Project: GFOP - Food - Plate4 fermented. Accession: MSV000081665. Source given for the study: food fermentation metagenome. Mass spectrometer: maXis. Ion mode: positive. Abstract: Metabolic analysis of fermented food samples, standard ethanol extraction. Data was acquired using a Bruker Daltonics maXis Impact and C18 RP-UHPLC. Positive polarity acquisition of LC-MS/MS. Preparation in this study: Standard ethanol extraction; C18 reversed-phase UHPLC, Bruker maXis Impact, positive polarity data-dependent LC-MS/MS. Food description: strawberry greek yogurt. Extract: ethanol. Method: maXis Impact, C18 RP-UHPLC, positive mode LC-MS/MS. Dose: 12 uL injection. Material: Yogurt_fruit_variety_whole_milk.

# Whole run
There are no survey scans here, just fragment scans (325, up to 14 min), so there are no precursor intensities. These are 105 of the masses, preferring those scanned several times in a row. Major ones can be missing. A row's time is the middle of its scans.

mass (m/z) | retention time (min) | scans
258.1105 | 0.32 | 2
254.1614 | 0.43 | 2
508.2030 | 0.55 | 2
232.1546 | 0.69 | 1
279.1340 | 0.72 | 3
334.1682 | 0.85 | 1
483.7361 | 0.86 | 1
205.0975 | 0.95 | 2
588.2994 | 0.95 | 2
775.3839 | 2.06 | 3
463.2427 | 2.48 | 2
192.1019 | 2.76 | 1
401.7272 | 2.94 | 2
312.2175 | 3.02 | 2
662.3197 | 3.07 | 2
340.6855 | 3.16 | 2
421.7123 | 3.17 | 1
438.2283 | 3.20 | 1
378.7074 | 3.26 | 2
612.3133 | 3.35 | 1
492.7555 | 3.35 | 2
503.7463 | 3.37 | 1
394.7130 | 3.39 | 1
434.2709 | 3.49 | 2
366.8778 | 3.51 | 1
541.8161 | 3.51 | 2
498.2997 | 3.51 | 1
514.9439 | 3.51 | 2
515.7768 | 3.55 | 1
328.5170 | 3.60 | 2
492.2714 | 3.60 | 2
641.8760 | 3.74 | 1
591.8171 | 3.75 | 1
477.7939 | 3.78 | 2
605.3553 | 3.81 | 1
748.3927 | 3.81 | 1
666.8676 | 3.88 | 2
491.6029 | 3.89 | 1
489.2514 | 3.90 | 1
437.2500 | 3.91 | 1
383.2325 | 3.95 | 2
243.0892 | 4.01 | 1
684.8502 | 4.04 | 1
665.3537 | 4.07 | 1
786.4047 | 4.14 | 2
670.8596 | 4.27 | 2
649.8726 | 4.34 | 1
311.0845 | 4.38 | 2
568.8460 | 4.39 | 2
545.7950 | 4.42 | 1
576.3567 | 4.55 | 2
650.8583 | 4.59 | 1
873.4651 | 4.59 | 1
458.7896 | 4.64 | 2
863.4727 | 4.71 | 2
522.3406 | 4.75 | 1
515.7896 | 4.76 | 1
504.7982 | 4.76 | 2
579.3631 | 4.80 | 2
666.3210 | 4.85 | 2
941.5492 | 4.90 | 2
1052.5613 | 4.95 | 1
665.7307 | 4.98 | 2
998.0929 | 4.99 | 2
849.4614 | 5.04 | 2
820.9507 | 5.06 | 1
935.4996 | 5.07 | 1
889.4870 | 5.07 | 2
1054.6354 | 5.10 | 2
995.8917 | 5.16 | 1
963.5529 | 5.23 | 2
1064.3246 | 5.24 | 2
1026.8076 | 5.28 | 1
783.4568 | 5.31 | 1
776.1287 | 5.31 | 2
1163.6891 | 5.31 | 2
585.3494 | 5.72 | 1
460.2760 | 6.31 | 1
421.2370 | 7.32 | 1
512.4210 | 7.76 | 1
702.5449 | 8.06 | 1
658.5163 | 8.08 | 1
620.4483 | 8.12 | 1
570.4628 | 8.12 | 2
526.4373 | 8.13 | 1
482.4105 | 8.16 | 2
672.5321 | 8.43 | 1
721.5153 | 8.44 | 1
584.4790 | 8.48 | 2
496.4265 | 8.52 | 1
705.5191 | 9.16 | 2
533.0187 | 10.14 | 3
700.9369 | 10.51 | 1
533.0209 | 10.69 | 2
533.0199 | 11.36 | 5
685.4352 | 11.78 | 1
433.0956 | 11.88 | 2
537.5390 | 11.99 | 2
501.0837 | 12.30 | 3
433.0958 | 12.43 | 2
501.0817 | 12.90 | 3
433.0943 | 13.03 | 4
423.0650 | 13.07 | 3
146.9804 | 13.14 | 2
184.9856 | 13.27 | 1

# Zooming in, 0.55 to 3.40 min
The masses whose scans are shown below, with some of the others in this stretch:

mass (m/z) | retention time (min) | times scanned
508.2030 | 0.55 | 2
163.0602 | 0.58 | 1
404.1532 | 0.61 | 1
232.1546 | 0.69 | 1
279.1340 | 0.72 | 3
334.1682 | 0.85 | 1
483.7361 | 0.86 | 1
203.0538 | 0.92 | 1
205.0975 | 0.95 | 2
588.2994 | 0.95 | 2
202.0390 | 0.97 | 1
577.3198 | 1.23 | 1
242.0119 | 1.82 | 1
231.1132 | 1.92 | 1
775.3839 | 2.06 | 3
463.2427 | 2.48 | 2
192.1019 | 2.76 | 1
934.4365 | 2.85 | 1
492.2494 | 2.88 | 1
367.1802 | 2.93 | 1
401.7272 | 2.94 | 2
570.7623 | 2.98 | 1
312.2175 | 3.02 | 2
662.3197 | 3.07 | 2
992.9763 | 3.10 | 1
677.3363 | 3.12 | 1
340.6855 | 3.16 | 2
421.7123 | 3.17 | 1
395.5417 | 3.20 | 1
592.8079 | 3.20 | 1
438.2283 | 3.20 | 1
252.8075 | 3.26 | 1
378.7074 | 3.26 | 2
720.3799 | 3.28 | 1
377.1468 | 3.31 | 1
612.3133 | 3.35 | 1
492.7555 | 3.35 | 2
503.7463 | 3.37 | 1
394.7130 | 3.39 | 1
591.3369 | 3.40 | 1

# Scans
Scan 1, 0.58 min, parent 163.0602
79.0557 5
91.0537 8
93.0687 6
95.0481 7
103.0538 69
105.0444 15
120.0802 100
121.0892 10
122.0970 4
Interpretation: Fragments with one fitting formula: 105.0444 C6H5N2+.

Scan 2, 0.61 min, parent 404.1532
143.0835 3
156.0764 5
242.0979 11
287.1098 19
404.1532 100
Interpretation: Ion C15H27NNaO10+, likely [M+Na]+ of C15H27NO10; structure open. This scan alone may not settle the call.
Fragment ions:
404.1532: C15H27NNaO10+ (precursor)
287.1098: C11H20NaO7+ loss of C4H7NO3
Candidates for C15H27NO10 [M+Na]+, with the chance of each:
CC(C)(COC1OC(CO)C(O)C(O)C1O)C(O)C(=O)NCCC(=O)O, p=15%
something else, p=85%

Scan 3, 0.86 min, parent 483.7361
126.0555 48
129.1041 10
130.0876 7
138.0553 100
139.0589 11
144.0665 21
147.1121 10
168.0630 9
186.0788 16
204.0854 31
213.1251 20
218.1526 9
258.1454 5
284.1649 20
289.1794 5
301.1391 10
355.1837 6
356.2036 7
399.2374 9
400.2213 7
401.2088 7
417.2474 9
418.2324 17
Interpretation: Fragments with one fitting formula: 147.1121 C6H15N2O2+, 144.0665 C6H10NO3+, 126.0555 C6H8NO2+.

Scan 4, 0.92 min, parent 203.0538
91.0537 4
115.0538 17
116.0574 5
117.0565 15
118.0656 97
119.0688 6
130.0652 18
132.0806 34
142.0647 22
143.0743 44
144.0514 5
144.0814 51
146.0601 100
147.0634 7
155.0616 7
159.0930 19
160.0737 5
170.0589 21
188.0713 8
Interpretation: Fragments with one fitting formula: 132.0806 C9H10N+, 115.0538 C9H7+.

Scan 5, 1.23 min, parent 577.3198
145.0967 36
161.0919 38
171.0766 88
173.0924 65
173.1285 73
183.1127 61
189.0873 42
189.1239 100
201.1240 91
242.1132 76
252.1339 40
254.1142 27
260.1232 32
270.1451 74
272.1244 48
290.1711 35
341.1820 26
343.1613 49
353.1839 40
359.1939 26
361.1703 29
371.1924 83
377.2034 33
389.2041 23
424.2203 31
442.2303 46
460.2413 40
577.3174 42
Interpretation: [M+H]+ of C24H44N6O10; probably CC(NC(=O)C(NC(=O)C(CO)NC(=O)C(NC(=O)C(N)C(C)C)C(C)O)C(C)O)C(=O)NC(C(=O)O)C(C)C or a near isomer. Likely class: Carboxylic acids and derivatives.
Fragment ions:
577.3174: C24H45N6O10+ (precursor)
460.2413: C19H34N5O8+ loss of C5H11NO2
442.2303: C19H32N5O7+ loss of C5H13NO3
424.2203: C18H34NO10+ loss of C6H11N5
389.2041: C16H29N4O7+ loss of C8H16N2O3
377.2034: C15H29N4O7+
353.1839: C16H25N4O5+
290.1711: C12H24N3O5+
272.1244: C11H18N3O5+
270.1451: C12H20N3O4+
254.1142: C11H16N3O4+
252.1339: C12H18N3O3+
242.1132: C10H16N3O4+
201.1240: C9H17N2O3+
189.1239: C8H17N2O3+
189.0873: C7H13N2O4+
183.1127: C9H15N2O2+
173.1285: C8H17N2O2+
173.0924: C7H13N2O3+
171.0766: C7H11N2O3+
161.0919: C6H13N2O3+
145.0967: C6H13N2O2+

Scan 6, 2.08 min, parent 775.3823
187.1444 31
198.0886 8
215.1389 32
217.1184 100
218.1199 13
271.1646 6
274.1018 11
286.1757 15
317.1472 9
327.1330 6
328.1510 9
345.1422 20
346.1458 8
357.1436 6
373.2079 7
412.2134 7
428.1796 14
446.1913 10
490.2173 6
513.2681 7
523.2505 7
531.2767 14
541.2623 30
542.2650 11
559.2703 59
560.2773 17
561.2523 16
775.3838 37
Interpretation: Ion C32H55N8O14+, likely [M+H]+ of C32H54N8O14; structure open.
Fragment ions:
775.3838: C32H55N8O14+ (precursor)
560.2773: C20H42N5O13+
286.1757: C13H24N3O4+
217.1184: C9H17N2O4+
215.1389: C10H19N2O3+
198.0886: C8H12N3O3+
187.1444: C9H19N2O2+

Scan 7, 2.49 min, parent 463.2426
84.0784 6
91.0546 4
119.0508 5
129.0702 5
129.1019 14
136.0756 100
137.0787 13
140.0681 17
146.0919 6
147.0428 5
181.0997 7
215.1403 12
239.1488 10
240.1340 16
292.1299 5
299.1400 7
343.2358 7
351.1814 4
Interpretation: Fragments with one fitting formula: 146.0919 C5H12N3O2+, 129.0702 C10H9+.

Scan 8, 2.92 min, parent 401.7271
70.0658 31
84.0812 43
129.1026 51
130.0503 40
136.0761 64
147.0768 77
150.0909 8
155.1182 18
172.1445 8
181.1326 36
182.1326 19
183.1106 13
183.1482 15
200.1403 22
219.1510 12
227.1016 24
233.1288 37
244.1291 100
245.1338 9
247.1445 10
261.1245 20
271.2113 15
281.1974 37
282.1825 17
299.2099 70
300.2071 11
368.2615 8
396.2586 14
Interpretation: Fragments with one fitting formula: 130.0503 C5H8NO3+, 84.0812 C5H10N+, 70.0658 C4H8N+. Often a marker: 84.0812 (lysine or pipecolate immonium), 70.0658 (proline immonium); isomers are possible.

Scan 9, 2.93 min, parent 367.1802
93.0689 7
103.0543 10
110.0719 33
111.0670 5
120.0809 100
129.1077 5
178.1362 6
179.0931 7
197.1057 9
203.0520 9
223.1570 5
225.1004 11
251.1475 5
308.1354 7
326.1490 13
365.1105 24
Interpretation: Fragments with one fitting formula: 120.0809 C8H10N+, 103.0543 C8H7+. Often a marker: 120.0809 (phenylalanine immonium); isomers are possible.

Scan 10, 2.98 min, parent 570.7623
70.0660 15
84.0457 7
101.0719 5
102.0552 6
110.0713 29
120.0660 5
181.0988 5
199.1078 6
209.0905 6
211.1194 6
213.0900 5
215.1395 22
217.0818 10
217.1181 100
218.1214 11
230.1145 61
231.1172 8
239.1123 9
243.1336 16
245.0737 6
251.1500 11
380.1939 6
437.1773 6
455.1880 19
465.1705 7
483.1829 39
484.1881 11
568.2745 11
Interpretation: Fragments with one fitting formula: 120.0660 C4H10NO3+, 102.0552 C4H8NO2+, 70.0660 C4H8N+.

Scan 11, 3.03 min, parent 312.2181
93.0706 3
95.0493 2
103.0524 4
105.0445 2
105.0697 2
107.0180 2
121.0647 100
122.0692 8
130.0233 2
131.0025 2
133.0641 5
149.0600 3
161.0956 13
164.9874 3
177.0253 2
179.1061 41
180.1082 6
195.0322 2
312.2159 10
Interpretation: Tentative composition C17H30NO4+.
Fragment ions:
312.2159: C17H30NO4+ (precursor)
179.1061: C11H15O2+ loss of C6H15NO2
161.0956: C11H13O+
133.0641: C9H9O+
121.0647: C8H9O+ loss of C9H21NO3

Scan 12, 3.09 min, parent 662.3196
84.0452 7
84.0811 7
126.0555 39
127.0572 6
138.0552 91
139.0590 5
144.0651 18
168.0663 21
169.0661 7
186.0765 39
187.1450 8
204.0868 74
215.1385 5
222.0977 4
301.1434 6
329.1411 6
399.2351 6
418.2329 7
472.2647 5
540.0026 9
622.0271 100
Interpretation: Fragments with one fitting formula: 168.0663 C8H10NO3+, 144.0651 C6H10NO3+, 126.0555 C6H8NO2+, 84.0811 C5H10N+, 84.0452 C4H6NO+.

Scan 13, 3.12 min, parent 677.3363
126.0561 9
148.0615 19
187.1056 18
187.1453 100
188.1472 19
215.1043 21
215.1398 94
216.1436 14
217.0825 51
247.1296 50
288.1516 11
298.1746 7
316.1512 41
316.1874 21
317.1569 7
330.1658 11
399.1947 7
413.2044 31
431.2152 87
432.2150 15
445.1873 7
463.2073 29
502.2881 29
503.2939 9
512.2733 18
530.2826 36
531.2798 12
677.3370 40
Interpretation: Mass differences fit C6H10O4 to 531.2798. Fragments with one fitting formula: 126.0561 C6H8NO2+.

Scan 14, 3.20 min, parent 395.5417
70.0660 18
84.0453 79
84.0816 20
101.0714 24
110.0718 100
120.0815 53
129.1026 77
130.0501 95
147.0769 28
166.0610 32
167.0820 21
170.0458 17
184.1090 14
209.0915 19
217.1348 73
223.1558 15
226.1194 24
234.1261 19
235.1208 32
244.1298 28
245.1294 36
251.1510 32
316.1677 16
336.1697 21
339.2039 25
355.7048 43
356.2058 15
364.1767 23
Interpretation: Fragments with one fitting formula: 130.0501 C5H8NO3+, 120.0815 C8H10N+, 101.0714 C4H9N2O+, 84.0816 C5H10N+, 84.0453 C4H6NO+, 70.0660 C4H8N+. Often a marker: 120.0815 (phenylalanine immonium), 84.0816 (lysine or pipecolate immonium), 84.0453 (glutamate or glutamine fragment); isomers are possible.

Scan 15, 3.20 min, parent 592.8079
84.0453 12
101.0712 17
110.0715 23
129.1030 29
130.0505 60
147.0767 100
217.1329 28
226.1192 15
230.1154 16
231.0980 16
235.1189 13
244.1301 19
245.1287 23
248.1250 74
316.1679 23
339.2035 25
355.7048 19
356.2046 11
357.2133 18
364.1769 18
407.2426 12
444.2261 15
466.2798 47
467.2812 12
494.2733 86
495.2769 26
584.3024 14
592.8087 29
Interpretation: Fragments with one fitting formula: 147.0767 C5H11N2O3+, 130.0505 C5H8NO3+, 129.1030 C6H13N2O+, 101.0712 C4H9N2O+, 84.0453 C4H6NO+.

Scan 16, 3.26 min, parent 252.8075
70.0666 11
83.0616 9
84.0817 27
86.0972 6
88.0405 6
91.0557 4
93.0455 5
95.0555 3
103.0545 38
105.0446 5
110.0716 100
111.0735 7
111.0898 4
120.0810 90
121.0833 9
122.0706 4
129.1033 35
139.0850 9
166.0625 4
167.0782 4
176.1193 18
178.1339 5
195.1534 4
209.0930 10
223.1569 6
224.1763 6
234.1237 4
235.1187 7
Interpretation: No confident match or formula.

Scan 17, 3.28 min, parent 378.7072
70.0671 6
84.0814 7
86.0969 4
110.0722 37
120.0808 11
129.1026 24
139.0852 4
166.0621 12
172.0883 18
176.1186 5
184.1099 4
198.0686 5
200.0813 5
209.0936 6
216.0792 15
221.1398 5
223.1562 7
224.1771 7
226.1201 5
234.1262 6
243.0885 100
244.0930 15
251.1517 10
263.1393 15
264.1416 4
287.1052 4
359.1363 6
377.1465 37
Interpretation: Fragments with one fitting formula: 120.0808 C8H10N+, 84.0814 C5H10N+.

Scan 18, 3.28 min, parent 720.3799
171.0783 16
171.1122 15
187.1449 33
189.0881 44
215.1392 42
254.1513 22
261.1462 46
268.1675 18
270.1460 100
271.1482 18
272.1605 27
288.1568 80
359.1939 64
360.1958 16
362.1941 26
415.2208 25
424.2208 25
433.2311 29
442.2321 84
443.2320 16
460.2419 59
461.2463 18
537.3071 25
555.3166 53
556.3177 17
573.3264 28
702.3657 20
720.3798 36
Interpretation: Ion C30H54N7O13+, likely [M+H]+ of C30H53N7O13; structure open.
Fragment ions:
720.3798: C30H54N7O13+ (precursor)
702.3657: C30H52N7O12+ loss of H2O
442.2321: C19H32N5O7+
272.1605: C12H22N3O4+
254.1513: C12H20N3O3+
215.1392: C10H19N2O3+
187.1449: C9H19N2O2+
171.1122: C8H15N2O2+
171.0783: C10H9N3+•

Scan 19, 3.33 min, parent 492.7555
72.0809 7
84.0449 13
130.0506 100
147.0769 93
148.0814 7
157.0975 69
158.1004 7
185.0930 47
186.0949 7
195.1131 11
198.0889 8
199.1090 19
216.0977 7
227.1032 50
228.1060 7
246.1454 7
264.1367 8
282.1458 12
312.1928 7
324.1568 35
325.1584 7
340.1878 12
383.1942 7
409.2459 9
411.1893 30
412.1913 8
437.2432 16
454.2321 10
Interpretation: Fragments with one fitting formula: 130.0506 C5H8NO3+, 84.0449 C4H6NO+, 72.0809 C4H10N+.

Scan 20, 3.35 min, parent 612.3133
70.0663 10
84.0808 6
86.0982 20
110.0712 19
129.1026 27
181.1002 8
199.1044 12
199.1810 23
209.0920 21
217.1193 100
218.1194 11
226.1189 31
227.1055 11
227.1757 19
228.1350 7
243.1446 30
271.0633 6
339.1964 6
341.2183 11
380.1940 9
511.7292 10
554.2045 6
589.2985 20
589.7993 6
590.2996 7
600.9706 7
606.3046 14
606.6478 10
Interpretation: Fragments with one fitting formula: 110.0712 C5H8N3+, 84.0808 C5H10N+, 70.0663 C4H8N+. Often a marker: 110.0712 (histidine immonium); isomers are possible.

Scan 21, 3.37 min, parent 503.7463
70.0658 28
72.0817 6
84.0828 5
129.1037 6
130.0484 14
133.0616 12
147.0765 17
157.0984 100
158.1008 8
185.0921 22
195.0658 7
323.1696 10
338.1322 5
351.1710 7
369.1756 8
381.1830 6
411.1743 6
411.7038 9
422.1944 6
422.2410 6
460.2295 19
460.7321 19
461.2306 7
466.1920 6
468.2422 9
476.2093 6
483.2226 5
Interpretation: Fragments with one fitting formula: 147.0765 C5H11N2O3+, 72.0817 C4H10N+, 70.0658 C4H8N+. Often a marker: 70.0658 (proline immonium); isomers are possible.

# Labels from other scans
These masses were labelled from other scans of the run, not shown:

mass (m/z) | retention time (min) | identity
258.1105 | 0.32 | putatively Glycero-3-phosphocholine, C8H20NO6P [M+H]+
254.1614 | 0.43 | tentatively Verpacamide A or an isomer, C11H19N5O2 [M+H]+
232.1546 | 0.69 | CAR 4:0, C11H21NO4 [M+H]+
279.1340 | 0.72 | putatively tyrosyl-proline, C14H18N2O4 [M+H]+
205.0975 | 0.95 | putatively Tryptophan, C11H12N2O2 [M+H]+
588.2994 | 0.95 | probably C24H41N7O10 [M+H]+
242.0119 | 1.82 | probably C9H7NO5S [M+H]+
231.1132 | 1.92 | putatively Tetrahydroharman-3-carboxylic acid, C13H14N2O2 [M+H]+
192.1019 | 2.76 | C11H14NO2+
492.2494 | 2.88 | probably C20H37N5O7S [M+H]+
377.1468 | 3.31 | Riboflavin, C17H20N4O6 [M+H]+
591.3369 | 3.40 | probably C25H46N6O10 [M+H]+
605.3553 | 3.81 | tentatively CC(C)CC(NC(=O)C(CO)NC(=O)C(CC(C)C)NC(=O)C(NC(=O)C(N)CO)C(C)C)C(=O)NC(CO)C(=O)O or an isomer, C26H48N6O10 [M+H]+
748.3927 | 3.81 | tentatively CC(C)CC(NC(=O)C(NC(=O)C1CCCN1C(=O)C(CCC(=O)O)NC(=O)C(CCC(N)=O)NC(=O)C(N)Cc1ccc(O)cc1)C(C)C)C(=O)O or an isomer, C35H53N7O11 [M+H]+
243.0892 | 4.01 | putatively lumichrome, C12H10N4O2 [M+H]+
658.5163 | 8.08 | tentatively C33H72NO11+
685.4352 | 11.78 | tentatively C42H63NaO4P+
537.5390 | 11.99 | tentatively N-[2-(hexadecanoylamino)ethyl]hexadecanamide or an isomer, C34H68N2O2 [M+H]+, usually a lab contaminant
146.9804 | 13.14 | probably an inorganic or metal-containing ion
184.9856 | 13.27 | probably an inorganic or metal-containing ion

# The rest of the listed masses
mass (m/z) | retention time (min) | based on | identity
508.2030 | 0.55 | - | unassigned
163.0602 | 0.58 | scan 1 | unassigned
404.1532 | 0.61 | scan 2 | probably C15H27NO10 [M+Na]+
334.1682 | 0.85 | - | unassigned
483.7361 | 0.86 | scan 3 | unassigned
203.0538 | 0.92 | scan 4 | unassigned
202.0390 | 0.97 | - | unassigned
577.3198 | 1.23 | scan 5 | likely CC(NC(=O)C(NC(=O)C(CO)NC(=O)C(NC(=O)C(N)C(C)C)C(C)O)C(C)O)C(=O)NC(C(=O)O)C(C)C or an isomer, C24H44N6O10 [M+H]+
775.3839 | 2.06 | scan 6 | probably C32H54N8O14 [M+H]+
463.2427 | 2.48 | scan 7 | unassigned
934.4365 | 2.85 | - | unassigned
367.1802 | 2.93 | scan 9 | unassigned
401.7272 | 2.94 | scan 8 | unassigned
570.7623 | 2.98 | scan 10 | unassigned
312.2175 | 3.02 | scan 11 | tentatively C17H30NO4+
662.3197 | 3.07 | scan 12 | unassigned
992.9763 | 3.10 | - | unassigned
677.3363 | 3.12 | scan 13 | unassigned
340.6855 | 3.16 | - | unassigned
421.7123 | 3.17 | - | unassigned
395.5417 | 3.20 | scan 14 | unassigned
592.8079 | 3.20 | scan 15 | unassigned
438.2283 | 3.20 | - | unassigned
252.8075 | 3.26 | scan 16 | unassigned
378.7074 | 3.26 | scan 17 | unassigned
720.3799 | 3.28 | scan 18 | probably C30H53N7O13 [M+H]+
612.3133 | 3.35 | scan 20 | unassigned
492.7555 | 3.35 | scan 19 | unassigned
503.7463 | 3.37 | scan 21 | unassigned
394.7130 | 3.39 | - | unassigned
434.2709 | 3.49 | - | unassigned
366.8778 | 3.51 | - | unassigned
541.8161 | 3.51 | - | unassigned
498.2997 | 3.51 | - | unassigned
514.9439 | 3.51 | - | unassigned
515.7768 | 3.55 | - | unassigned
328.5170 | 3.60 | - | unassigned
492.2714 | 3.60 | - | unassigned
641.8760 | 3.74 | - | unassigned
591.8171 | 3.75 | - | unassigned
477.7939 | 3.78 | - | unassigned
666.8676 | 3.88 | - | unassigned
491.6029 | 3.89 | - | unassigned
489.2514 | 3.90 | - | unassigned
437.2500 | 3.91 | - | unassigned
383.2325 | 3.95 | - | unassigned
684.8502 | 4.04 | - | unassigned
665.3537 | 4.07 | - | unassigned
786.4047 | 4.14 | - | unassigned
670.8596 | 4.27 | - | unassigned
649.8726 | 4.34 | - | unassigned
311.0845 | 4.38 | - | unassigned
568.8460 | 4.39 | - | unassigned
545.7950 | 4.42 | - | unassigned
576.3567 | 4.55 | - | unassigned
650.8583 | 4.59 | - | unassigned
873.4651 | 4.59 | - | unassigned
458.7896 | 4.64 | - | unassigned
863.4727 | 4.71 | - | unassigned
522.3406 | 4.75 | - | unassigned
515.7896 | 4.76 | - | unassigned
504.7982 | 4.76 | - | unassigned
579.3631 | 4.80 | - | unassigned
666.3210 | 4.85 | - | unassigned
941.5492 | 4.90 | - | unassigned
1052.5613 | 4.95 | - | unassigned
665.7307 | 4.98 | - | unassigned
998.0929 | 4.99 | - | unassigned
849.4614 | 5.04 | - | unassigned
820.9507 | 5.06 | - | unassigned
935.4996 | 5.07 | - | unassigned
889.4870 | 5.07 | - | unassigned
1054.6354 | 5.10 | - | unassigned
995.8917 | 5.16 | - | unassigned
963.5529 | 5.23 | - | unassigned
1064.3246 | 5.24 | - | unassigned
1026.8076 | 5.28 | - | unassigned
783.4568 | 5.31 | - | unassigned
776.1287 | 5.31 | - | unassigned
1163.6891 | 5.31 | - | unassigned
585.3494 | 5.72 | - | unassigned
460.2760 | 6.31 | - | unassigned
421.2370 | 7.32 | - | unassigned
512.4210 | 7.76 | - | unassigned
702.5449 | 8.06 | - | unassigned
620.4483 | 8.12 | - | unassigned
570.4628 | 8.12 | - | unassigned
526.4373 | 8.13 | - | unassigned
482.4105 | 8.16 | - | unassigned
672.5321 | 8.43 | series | probably a PEG-type polymer or detergent, in a series with steps of C2H4O
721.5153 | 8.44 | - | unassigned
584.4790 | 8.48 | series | probably a PEG-type polymer or detergent, in a series with steps of C2H4O
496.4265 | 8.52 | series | probably a PEG-type polymer or detergent, in a series with steps of C2H4O
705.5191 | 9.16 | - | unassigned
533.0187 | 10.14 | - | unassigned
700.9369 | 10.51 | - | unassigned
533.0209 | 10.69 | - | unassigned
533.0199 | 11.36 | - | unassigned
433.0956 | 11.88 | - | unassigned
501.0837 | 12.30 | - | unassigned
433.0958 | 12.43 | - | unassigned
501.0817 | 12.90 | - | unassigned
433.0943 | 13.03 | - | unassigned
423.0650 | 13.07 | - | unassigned